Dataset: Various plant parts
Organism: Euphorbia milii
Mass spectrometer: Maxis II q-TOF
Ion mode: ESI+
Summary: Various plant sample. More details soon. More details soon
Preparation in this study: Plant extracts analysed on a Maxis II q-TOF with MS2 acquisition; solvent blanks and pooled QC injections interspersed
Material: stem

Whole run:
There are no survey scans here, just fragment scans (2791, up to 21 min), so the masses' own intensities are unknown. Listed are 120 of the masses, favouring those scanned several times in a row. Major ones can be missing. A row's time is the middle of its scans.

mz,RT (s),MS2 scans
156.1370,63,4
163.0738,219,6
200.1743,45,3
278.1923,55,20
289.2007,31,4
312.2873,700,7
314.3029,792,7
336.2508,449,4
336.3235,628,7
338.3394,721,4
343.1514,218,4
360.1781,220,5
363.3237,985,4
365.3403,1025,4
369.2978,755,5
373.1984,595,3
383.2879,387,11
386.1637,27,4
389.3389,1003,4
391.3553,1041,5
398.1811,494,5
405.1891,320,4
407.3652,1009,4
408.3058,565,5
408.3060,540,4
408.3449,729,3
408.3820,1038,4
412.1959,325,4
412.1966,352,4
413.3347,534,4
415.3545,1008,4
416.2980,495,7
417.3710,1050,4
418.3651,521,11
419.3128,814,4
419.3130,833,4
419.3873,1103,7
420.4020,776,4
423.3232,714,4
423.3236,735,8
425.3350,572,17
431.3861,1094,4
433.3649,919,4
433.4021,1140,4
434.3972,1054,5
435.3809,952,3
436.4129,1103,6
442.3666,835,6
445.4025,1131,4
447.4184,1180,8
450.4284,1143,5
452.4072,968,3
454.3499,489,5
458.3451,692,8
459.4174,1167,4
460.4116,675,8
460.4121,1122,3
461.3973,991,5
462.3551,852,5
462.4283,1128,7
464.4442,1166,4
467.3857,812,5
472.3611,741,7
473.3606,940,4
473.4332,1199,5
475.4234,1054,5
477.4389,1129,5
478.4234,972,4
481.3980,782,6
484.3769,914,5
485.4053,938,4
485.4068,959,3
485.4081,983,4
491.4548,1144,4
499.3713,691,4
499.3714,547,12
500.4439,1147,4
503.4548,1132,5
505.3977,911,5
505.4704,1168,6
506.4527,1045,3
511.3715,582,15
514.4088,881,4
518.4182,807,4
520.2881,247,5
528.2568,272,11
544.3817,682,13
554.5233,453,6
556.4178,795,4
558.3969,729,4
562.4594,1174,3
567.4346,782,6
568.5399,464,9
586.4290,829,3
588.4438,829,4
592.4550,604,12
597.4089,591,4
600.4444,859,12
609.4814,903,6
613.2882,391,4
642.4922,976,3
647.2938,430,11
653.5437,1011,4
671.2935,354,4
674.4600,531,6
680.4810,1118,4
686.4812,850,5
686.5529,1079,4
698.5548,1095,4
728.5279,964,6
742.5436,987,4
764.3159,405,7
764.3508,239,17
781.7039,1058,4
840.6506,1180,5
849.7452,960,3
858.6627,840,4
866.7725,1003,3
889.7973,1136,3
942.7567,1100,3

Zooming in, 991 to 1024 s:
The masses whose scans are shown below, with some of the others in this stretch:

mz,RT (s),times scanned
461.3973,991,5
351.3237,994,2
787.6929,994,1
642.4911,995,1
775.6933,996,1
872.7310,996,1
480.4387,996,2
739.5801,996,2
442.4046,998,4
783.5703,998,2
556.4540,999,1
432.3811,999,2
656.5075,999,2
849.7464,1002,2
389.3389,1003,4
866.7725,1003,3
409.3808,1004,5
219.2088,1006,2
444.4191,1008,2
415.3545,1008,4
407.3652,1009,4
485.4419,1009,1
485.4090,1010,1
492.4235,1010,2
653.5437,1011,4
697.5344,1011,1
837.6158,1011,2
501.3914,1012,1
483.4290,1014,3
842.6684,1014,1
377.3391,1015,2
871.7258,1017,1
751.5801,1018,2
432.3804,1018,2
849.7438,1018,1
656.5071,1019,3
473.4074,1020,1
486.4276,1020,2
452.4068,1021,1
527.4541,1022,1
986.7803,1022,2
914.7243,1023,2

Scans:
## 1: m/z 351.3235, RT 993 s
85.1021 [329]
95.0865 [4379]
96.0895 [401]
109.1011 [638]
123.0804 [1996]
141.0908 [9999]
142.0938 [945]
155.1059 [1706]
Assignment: Tentative formulas, best first: C23H43O2+ 0.50. If C23H43O2+: peaks explained: 155.1059 C9H15O2+, 141.0908 C8H13O2+, 123.0804 C8H11O+, 109.1011 C8H13+, 95.0865 C7H11+.

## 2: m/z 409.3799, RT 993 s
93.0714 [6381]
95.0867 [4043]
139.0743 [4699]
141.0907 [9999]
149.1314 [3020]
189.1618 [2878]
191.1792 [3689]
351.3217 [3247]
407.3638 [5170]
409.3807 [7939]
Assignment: Ion formula C30H49+; adduct and structure open. Estimated probability 0.98.
Assigned peaks: 93.0714 C7H9+; 95.0867 C7H11+; 149.1314 C11H17+; 189.1618 C14H21+; 191.1792 C14H23+; 409.3807 C30H49+ precursor

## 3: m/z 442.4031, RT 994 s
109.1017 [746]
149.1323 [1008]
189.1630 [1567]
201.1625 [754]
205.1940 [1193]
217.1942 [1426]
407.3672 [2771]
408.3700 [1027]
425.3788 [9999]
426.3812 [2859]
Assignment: Best ion formula, uncertain: C30H52NO+. Another ion of the same compound would help confirm this. Estimated probability 0.88.
Assigned peaks: 109.1017 C8H13+; 149.1323 C11H17+; 189.1630 C14H21+; 201.1625 C15H21+; 205.1940 C15H25+; 217.1942 C16H25+; 407.3672 C30H47+ (loss of H2O + NH3); 425.3788 C30H49O+ (loss of NH3)

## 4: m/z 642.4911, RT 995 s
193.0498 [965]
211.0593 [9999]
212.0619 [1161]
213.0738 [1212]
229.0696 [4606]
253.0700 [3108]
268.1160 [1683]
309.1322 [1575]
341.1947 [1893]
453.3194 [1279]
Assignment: Likely formula C36H64O8 ([M+NH4]+, ion C36H68NO8+). Estimated probability 0.88.
Assigned peaks: 193.0498 C10H9O4+; 211.0593 C10H11O5+; 213.0738 C10H13O5+; 229.0696 C10H13O6+; 253.0700 C12H13O6+; 268.1160 C13H18NO5+; 309.1322 C16H21O6+; 341.1947 C18H29O6+; 453.3194 C26H45O6+

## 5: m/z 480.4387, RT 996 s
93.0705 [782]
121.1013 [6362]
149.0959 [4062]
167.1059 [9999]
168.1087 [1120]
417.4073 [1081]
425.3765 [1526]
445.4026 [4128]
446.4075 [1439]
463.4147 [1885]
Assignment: Likely formula C30H54O3 ([M+NH4]+, ion C30H58NO3+). Estimated probability 0.79.
Assigned peaks: 93.0705 C7H9+; 121.1013 C9H13+; 149.0959 C10H13O+; 167.1059 C10H15O2+; 417.4073 C29H53O+ (loss of CH5NO2); 445.4026 C30H53O2+ (loss of H2O + NH3); 463.4147 C30H55O3+ (loss of NH3)

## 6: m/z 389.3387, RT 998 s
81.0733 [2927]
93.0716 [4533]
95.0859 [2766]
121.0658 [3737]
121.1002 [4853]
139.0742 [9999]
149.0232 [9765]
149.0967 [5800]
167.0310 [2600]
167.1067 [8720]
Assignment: Best ion formula, uncertain: C26H45O2+. Possibly formed in the source. Estimated probability 0.57.
Assigned peaks: 95.0859 C7H11+; 121.0658 C8H9O+; 121.1002 C9H13+; 139.0742 C8H11O2+; 149.0967 C10H13O+; 167.1067 C10H15O2+

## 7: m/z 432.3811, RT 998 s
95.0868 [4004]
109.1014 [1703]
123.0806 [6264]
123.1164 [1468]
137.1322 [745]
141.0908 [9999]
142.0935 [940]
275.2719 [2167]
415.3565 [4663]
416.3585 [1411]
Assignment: Likely formula C28H46O2 ([M+NH4]+, ion C28H50NO2+). Estimated probability 0.85.
Assigned peaks: 95.0868 C7H11+; 109.1014 C8H13+; 123.0806 C8H11O+; 123.1164 C9H15+; 137.1322 C10H17+; 141.0908 C8H13O2+; 275.2719 C20H35+; 415.3565 C28H47O2+ (loss of NH3)

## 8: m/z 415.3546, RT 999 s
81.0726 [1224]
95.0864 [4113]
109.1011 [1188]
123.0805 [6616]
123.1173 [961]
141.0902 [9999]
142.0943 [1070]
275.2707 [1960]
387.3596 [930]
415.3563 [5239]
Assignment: Tentative formulas, best first: C28H47O2+ 0.64; C23H47N2O4+ 0.33. If C28H47O2+: assigned ions: 387.3596 C27H47O+, 275.2707 C20H35+, 141.0902 C8H13O2+, 123.1173 C9H15+, 123.0805 C8H11O+, 109.1011 C8H13+, 95.0864 C7H11+. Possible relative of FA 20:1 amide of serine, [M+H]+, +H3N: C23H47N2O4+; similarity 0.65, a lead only.

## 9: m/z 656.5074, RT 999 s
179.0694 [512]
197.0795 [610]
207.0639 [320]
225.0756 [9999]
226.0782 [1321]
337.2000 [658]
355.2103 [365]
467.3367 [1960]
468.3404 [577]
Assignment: Likely formula C37H66O8 ([M+NH4]+, ion C37H70NO8+). This scan alone may not settle the call. Estimated probability 0.75.
Assigned peaks: 179.0694 C10H11O3+; 197.0795 C10H13O4+; 225.0756 C11H13O5+; 337.2000 C19H29O5+; 467.3367 C27H47O6+

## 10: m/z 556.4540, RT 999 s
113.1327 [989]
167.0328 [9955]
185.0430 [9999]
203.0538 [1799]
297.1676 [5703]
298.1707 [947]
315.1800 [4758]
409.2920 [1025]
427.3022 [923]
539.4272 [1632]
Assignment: Likely formula C32H58O6 ([M+NH4]+, ion C32H62NO6+). Estimated probability 0.99. Class: Fatty Acyls.
Assigned peaks: 113.1327 C8H17+; 167.0328 C8H7O4+; 185.0430 C8H9O5+; 203.0538 C8H11O6+; 297.1676 C16H25O5+; 315.1800 C16H27O6+; 427.3022 C24H43O6+; 539.4272 C32H59O6+ (loss of NH3)

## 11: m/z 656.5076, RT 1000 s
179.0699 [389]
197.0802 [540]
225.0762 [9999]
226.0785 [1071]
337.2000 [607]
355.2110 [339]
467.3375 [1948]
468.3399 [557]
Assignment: Likely formula C37H66O8 ([M+NH4]+, ion C37H70NO8+). This scan alone may not settle the call. Estimated probability 0.74.
Assigned peaks: 197.0802 C10H13O4+; 225.0762 C11H13O5+; 337.2000 C19H29O5+; 467.3375 C27H47O6+

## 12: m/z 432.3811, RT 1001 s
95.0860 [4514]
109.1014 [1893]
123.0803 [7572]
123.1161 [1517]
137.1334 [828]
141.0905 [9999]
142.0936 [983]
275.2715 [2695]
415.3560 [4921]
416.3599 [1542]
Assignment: Likely formula C28H46O2 ([M+NH4]+, ion C28H50NO2+). Estimated probability 0.85.
Assigned peaks: 95.0860 C7H11+; 109.1014 C8H13+; 123.0803 C8H11O+; 123.1161 C9H15+; 137.1334 C10H17+; 141.0905 C8H13O2+; 275.2715 C20H35+; 415.3560 C28H47O2+ (loss of NH3)

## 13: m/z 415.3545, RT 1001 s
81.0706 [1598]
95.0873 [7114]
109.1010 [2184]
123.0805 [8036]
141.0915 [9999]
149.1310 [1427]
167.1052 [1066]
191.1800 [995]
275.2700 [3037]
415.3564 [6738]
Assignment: Best ion formula, uncertain: C28H47O2+. This scan alone may not settle the call. Estimated probability 0.67.
Assigned peaks: 81.0706 C6H9+; 109.1010 C8H13+; 123.0805 C8H11O+; 141.0915 C8H13O2+; 149.1310 C11H17+; 167.1052 C10H15O2+; 191.1800 C14H23+; 275.2700 C20H35+; 415.3564 C28H47O2+ precursor

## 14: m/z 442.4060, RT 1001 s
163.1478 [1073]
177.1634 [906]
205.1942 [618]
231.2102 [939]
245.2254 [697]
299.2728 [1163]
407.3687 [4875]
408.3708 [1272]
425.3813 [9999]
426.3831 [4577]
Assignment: Best ion formula, uncertain: C30H52NO+. Another ion of the same compound would help confirm this. Estimated probability 0.84.
Assigned peaks: 163.1478 C12H19+; 177.1634 C13H21+; 205.1942 C15H25+; 231.2102 C17H27+; 245.2254 C18H29+; 299.2728 C22H35+; 407.3687 C30H47+ (loss of H2O + NH3); 425.3813 C30H49O+ (loss of NH3)

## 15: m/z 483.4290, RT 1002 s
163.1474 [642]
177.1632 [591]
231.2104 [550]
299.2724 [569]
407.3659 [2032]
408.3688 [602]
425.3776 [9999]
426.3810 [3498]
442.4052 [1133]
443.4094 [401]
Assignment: Best ion formula, uncertain: C32H55N2O+. Estimated probability 0.55.
Assigned peaks: 163.1474 C12H19+; 177.1632 C13H21+; 231.2104 C17H27+; 299.2724 C22H35+; 407.3659 C30H47+ (loss of C2H8N2O); 425.3776 C30H49O+ (loss of C2H6N2); 442.4052 C30H52NO+ (loss of C2H3N)

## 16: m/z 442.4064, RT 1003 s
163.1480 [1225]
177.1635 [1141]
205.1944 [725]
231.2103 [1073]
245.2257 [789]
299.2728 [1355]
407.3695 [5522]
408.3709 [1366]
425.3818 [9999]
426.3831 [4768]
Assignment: Best ion formula, uncertain: C30H52NO+. Another ion of the same compound would help confirm this. Estimated probability 0.82.
Assigned peaks: 163.1480 C12H19+; 177.1635 C13H21+; 205.1944 C15H25+; 231.2103 C17H27+; 245.2257 C18H29+; 299.2728 C22H35+; 407.3695 C30H47+ (loss of H2O + NH3); 425.3818 C30H49O+ (loss of NH3)

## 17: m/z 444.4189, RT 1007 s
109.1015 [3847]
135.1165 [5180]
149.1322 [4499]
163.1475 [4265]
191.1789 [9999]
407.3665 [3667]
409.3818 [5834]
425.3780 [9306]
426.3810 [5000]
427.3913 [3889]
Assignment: Likely formula C30H50O ([M+NH4]+, ion C30H54NO+). Estimated probability 0.78.
Assigned peaks: 109.1015 C8H13+; 135.1165 C10H15+; 149.1322 C11H17+; 163.1475 C12H19+; 191.1789 C14H23+; 409.3818 C30H49+ (loss of H2O + NH3); 427.3913 C30H51O+ (loss of NH3)

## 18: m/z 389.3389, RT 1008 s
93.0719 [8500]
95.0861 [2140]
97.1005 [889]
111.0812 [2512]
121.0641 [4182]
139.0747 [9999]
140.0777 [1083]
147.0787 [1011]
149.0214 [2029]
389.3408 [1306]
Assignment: Low-mass fragments fit 97.1005 C7H13+, 95.0861 C7H11+.

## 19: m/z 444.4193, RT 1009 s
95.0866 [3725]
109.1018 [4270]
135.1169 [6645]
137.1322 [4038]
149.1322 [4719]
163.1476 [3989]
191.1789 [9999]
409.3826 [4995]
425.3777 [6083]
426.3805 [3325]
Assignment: Likely formula C30H50O ([M+NH4]+, ion C30H54NO+). Estimated probability 0.77.
Assigned peaks: 95.0866 C7H11+; 109.1018 C8H13+; 135.1169 C10H15+; 137.1322 C10H17+; 149.1322 C11H17+; 163.1476 C12H19+; 191.1789 C14H23+; 409.3826 C30H49+ (loss of H2O + NH3)

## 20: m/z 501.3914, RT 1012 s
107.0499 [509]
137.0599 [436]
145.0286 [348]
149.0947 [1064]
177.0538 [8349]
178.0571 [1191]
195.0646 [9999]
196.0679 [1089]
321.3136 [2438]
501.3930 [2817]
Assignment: Ion formula C32H53O4+; adduct and structure open. Estimated probability 0.91. Class: Cinnamic acids and derivatives.
Assigned peaks: 107.0499 C7H7O+; 137.0599 C8H9O2+; 149.0947 C10H13O+; 177.0538 C10H9O3+; 195.0646 C10H11O4+; 321.3136 C22H41O+; 501.3930 C32H53O4+ precursor

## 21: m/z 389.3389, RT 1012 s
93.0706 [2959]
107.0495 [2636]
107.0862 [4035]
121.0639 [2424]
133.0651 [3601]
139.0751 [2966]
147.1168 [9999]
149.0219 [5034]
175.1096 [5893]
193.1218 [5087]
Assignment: Low-mass fragments fit 107.0862 C8H11+, 93.0706 C7H9+. Tentative formulas, best first: C26H45O2+ 0.43; C21H45N2O4+ 0.22.

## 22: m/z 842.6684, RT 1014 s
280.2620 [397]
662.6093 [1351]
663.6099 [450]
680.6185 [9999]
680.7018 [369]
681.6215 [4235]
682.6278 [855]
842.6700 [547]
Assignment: Ion formula C48H92NO10+; adduct and structure open. Estimated probability 0.99. Class: Sphingolipids.
Assigned peaks: 662.6093 C42H80NO4+; 680.6185 C42H82NO5+; 842.6700 C48H92NO10+ precursor

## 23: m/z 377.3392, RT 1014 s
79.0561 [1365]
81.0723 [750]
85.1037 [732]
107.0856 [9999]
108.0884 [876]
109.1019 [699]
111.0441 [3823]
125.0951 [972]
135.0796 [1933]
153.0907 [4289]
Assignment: Tentative formulas, best first: C25H45O2+ 0.59. If C25H45O2+: fragments: 153.0907 C9H13O2+, 135.0796 C9H11O+, 125.0951 C8H13O+, 111.0441 C6H7O2+, 109.1019 C8H13+, 107.0856 C8H11+.

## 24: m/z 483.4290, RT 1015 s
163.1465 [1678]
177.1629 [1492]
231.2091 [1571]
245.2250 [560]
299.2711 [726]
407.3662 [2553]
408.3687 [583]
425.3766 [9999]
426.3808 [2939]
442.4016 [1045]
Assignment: Best ion formula, uncertain: C32H55N2O+. Estimated probability 0.55.
Assigned peaks: 163.1465 C12H19+; 177.1629 C13H21+; 231.2091 C17H27+; 245.2250 C18H29+; 299.2711 C22H35+; 407.3662 C30H47+ (loss of C2H8N2O); 425.3766 C30H49O+ (loss of C2H6N2); 442.4016 C30H52NO+ (loss of C2H3N)

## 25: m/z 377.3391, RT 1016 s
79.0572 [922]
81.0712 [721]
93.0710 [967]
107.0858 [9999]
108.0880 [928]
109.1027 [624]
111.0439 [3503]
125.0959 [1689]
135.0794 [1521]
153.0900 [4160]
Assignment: Tentative formulas, best first: C25H45O2+ 0.71. If C25H45O2+: fragments: 153.0900 C9H13O2+, 135.0794 C9H11O+, 125.0959 C8H13O+, 111.0439 C6H7O2+, 109.1027 C8H13+, 107.0858 C8H11+, 93.0710 C7H9+, 81.0712 C6H9+.

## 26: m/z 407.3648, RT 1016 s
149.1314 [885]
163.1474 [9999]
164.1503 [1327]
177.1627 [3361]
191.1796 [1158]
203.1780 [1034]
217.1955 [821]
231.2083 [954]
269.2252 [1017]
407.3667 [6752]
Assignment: Ion formula C30H47+; adduct and structure open. Estimated probability 0.96.
Candidates for C30H50O2 [M+H-2H2O]+, with the chance of each: Betulin, C=C(C)C1CCC2(CO)CCC3(C)C(CCC4C5(C)CCC(O)C(C)(C)C5CCC43C)C12: 0.13; something else: 0.87
Assigned peaks: 149.1314 C11H17+; 163.1474 C12H19+; 177.1627 C13H21+; 191.1796 C14H23+; 203.1780 C15H23+; 217.1955 C16H25+; 231.2083 C17H27+; 269.2252 C20H29+; 407.3667 C30H47+ precursor

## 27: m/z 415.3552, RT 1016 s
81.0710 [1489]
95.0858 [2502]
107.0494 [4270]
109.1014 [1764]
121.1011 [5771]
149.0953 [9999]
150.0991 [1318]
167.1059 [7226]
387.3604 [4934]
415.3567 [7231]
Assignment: Best ion formula, uncertain: C28H47O2+. Estimated probability 0.86.
Assigned peaks: 81.0710 C6H9+; 95.0858 C7H11+; 107.0494 C7H7O+; 109.1014 C8H13+; 121.1011 C9H13+; 149.0953 C10H13O+; 167.1059 C10H15O2+; 387.3604 C27H47O+ (loss of CO); 415.3567 C28H47O2+ precursor

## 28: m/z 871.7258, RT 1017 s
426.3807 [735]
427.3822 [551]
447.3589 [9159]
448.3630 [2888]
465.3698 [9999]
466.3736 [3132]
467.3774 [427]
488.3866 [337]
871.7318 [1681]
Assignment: Ion formula C60H96NaO2+; adduct and structure open. Another ion of the same compound would help confirm this. Estimated probability 0.91.

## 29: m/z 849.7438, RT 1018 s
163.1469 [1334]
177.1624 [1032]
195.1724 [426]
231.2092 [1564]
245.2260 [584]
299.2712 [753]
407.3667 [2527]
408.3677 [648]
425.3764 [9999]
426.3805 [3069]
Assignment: Ion formula C60H97O2+; adduct and structure open. Estimated probability 0.96.
Assigned peaks: 163.1469 C12H19+; 177.1624 C13H21+; 195.1724 C13H23O+; 231.2092 C17H27+; 245.2260 C18H29+; 299.2712 C22H35+; 407.3667 C30H47+; 425.3764 C30H49O+

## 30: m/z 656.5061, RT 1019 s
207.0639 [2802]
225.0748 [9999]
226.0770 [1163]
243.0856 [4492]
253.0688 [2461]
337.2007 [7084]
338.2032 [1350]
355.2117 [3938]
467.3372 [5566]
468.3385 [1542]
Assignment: Likely formula C37H66O8 ([M+NH4]+, ion C37H70NO8+). Estimated probability 0.93. Class: Carboxylic acids and derivatives.
Assigned peaks: 207.0639 C11H11O4+; 225.0748 C11H13O5+; 243.0856 C11H15O6+; 253.0688 C12H13O6+; 337.2007 C19H29O5+; 355.2117 C19H31O6+; 467.3372 C27H47O6+

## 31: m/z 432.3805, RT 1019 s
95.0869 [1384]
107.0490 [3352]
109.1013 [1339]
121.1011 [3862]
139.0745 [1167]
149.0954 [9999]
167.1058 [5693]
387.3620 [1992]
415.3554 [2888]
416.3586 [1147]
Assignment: Best ion formula, uncertain: C28H50NO2+. This scan alone may not settle the call. Estimated probability 0.76.
Assigned peaks: 95.0869 C7H11+; 107.0490 C7H7O+; 109.1013 C8H13+; 121.1011 C9H13+; 139.0745 C8H11O2+; 149.0954 C10H13O+; 167.1058 C10H15O2+; 387.3620 C27H47O+ (loss of CH3NO); 415.3554 C28H47O2+ (loss of NH3)

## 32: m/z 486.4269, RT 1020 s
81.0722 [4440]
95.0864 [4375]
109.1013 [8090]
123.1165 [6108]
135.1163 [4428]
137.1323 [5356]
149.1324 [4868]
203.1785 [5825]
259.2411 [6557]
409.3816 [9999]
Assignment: Likely formula C32H52O2 ([M+NH4]+, ion C32H56NO2+). Estimated probability 0.85. Class: Prenol lipids.
Assigned peaks: 95.0864 C7H11+; 109.1013 C8H13+; 123.1165 C9H15+; 135.1163 C10H15+; 137.1323 C10H17+; 149.1324 C11H17+; 203.1785 C15H23+; 259.2411 C19H31+; 409.3816 C30H49+ (loss of C2H7NO2)

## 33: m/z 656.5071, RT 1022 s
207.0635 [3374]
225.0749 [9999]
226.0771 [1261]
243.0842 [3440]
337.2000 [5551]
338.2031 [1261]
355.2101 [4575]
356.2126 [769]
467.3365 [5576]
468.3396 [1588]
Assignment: Likely formula C37H66O8 ([M+NH4]+, ion C37H70NO8+). Estimated probability 0.74.
Assigned peaks: 207.0635 C11H11O4+; 225.0749 C11H13O5+; 243.0842 C11H15O6+; 337.2000 C19H29O5+; 355.2101 C19H31O6+; 467.3365 C27H47O6+

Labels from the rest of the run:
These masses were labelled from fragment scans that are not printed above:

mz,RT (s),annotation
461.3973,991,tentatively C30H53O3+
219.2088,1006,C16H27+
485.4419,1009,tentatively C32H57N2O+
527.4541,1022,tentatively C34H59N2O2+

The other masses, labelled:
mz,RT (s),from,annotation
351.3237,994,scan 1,unknown
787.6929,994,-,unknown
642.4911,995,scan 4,probably C36H64O8 [M+NH4]+
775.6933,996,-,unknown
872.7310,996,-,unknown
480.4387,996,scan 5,probably C30H54O3 [M+NH4]+
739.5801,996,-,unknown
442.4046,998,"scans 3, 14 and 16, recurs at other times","tentatively C30H52NO+ (perhaps background, or a peak's tail)"
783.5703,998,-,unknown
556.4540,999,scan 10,probably C32H58O6 [M+NH4]+
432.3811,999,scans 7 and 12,probably C28H46O2 [M+NH4]+
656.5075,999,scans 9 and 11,probably C37H66O8 [M+NH4]+
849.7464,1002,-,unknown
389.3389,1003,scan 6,tentatively C26H45O2+
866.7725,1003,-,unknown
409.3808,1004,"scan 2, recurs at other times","C30H49+ (perhaps background, or a peak's tail)"
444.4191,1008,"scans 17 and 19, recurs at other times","probably C30H50O [M+NH4]+ (perhaps background, or a peak's tail)"
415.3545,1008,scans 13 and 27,tentatively C28H47O2+
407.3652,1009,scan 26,C30H47+
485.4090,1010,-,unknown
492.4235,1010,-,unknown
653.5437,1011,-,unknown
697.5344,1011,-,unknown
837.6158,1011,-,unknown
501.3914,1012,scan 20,C32H53O4+
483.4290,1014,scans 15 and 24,tentatively C32H55N2O+
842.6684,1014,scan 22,C48H92NO10+
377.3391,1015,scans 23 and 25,unknown
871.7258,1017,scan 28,probably C60H96NaO2+
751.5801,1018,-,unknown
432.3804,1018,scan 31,tentatively C28H50NO2+
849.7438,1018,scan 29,C60H97O2+
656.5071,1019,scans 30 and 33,probably C37H66O8 [M+NH4]+
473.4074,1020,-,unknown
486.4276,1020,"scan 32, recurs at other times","probably C32H52O2 [M+NH4]+ (perhaps background, or a peak's tail)"
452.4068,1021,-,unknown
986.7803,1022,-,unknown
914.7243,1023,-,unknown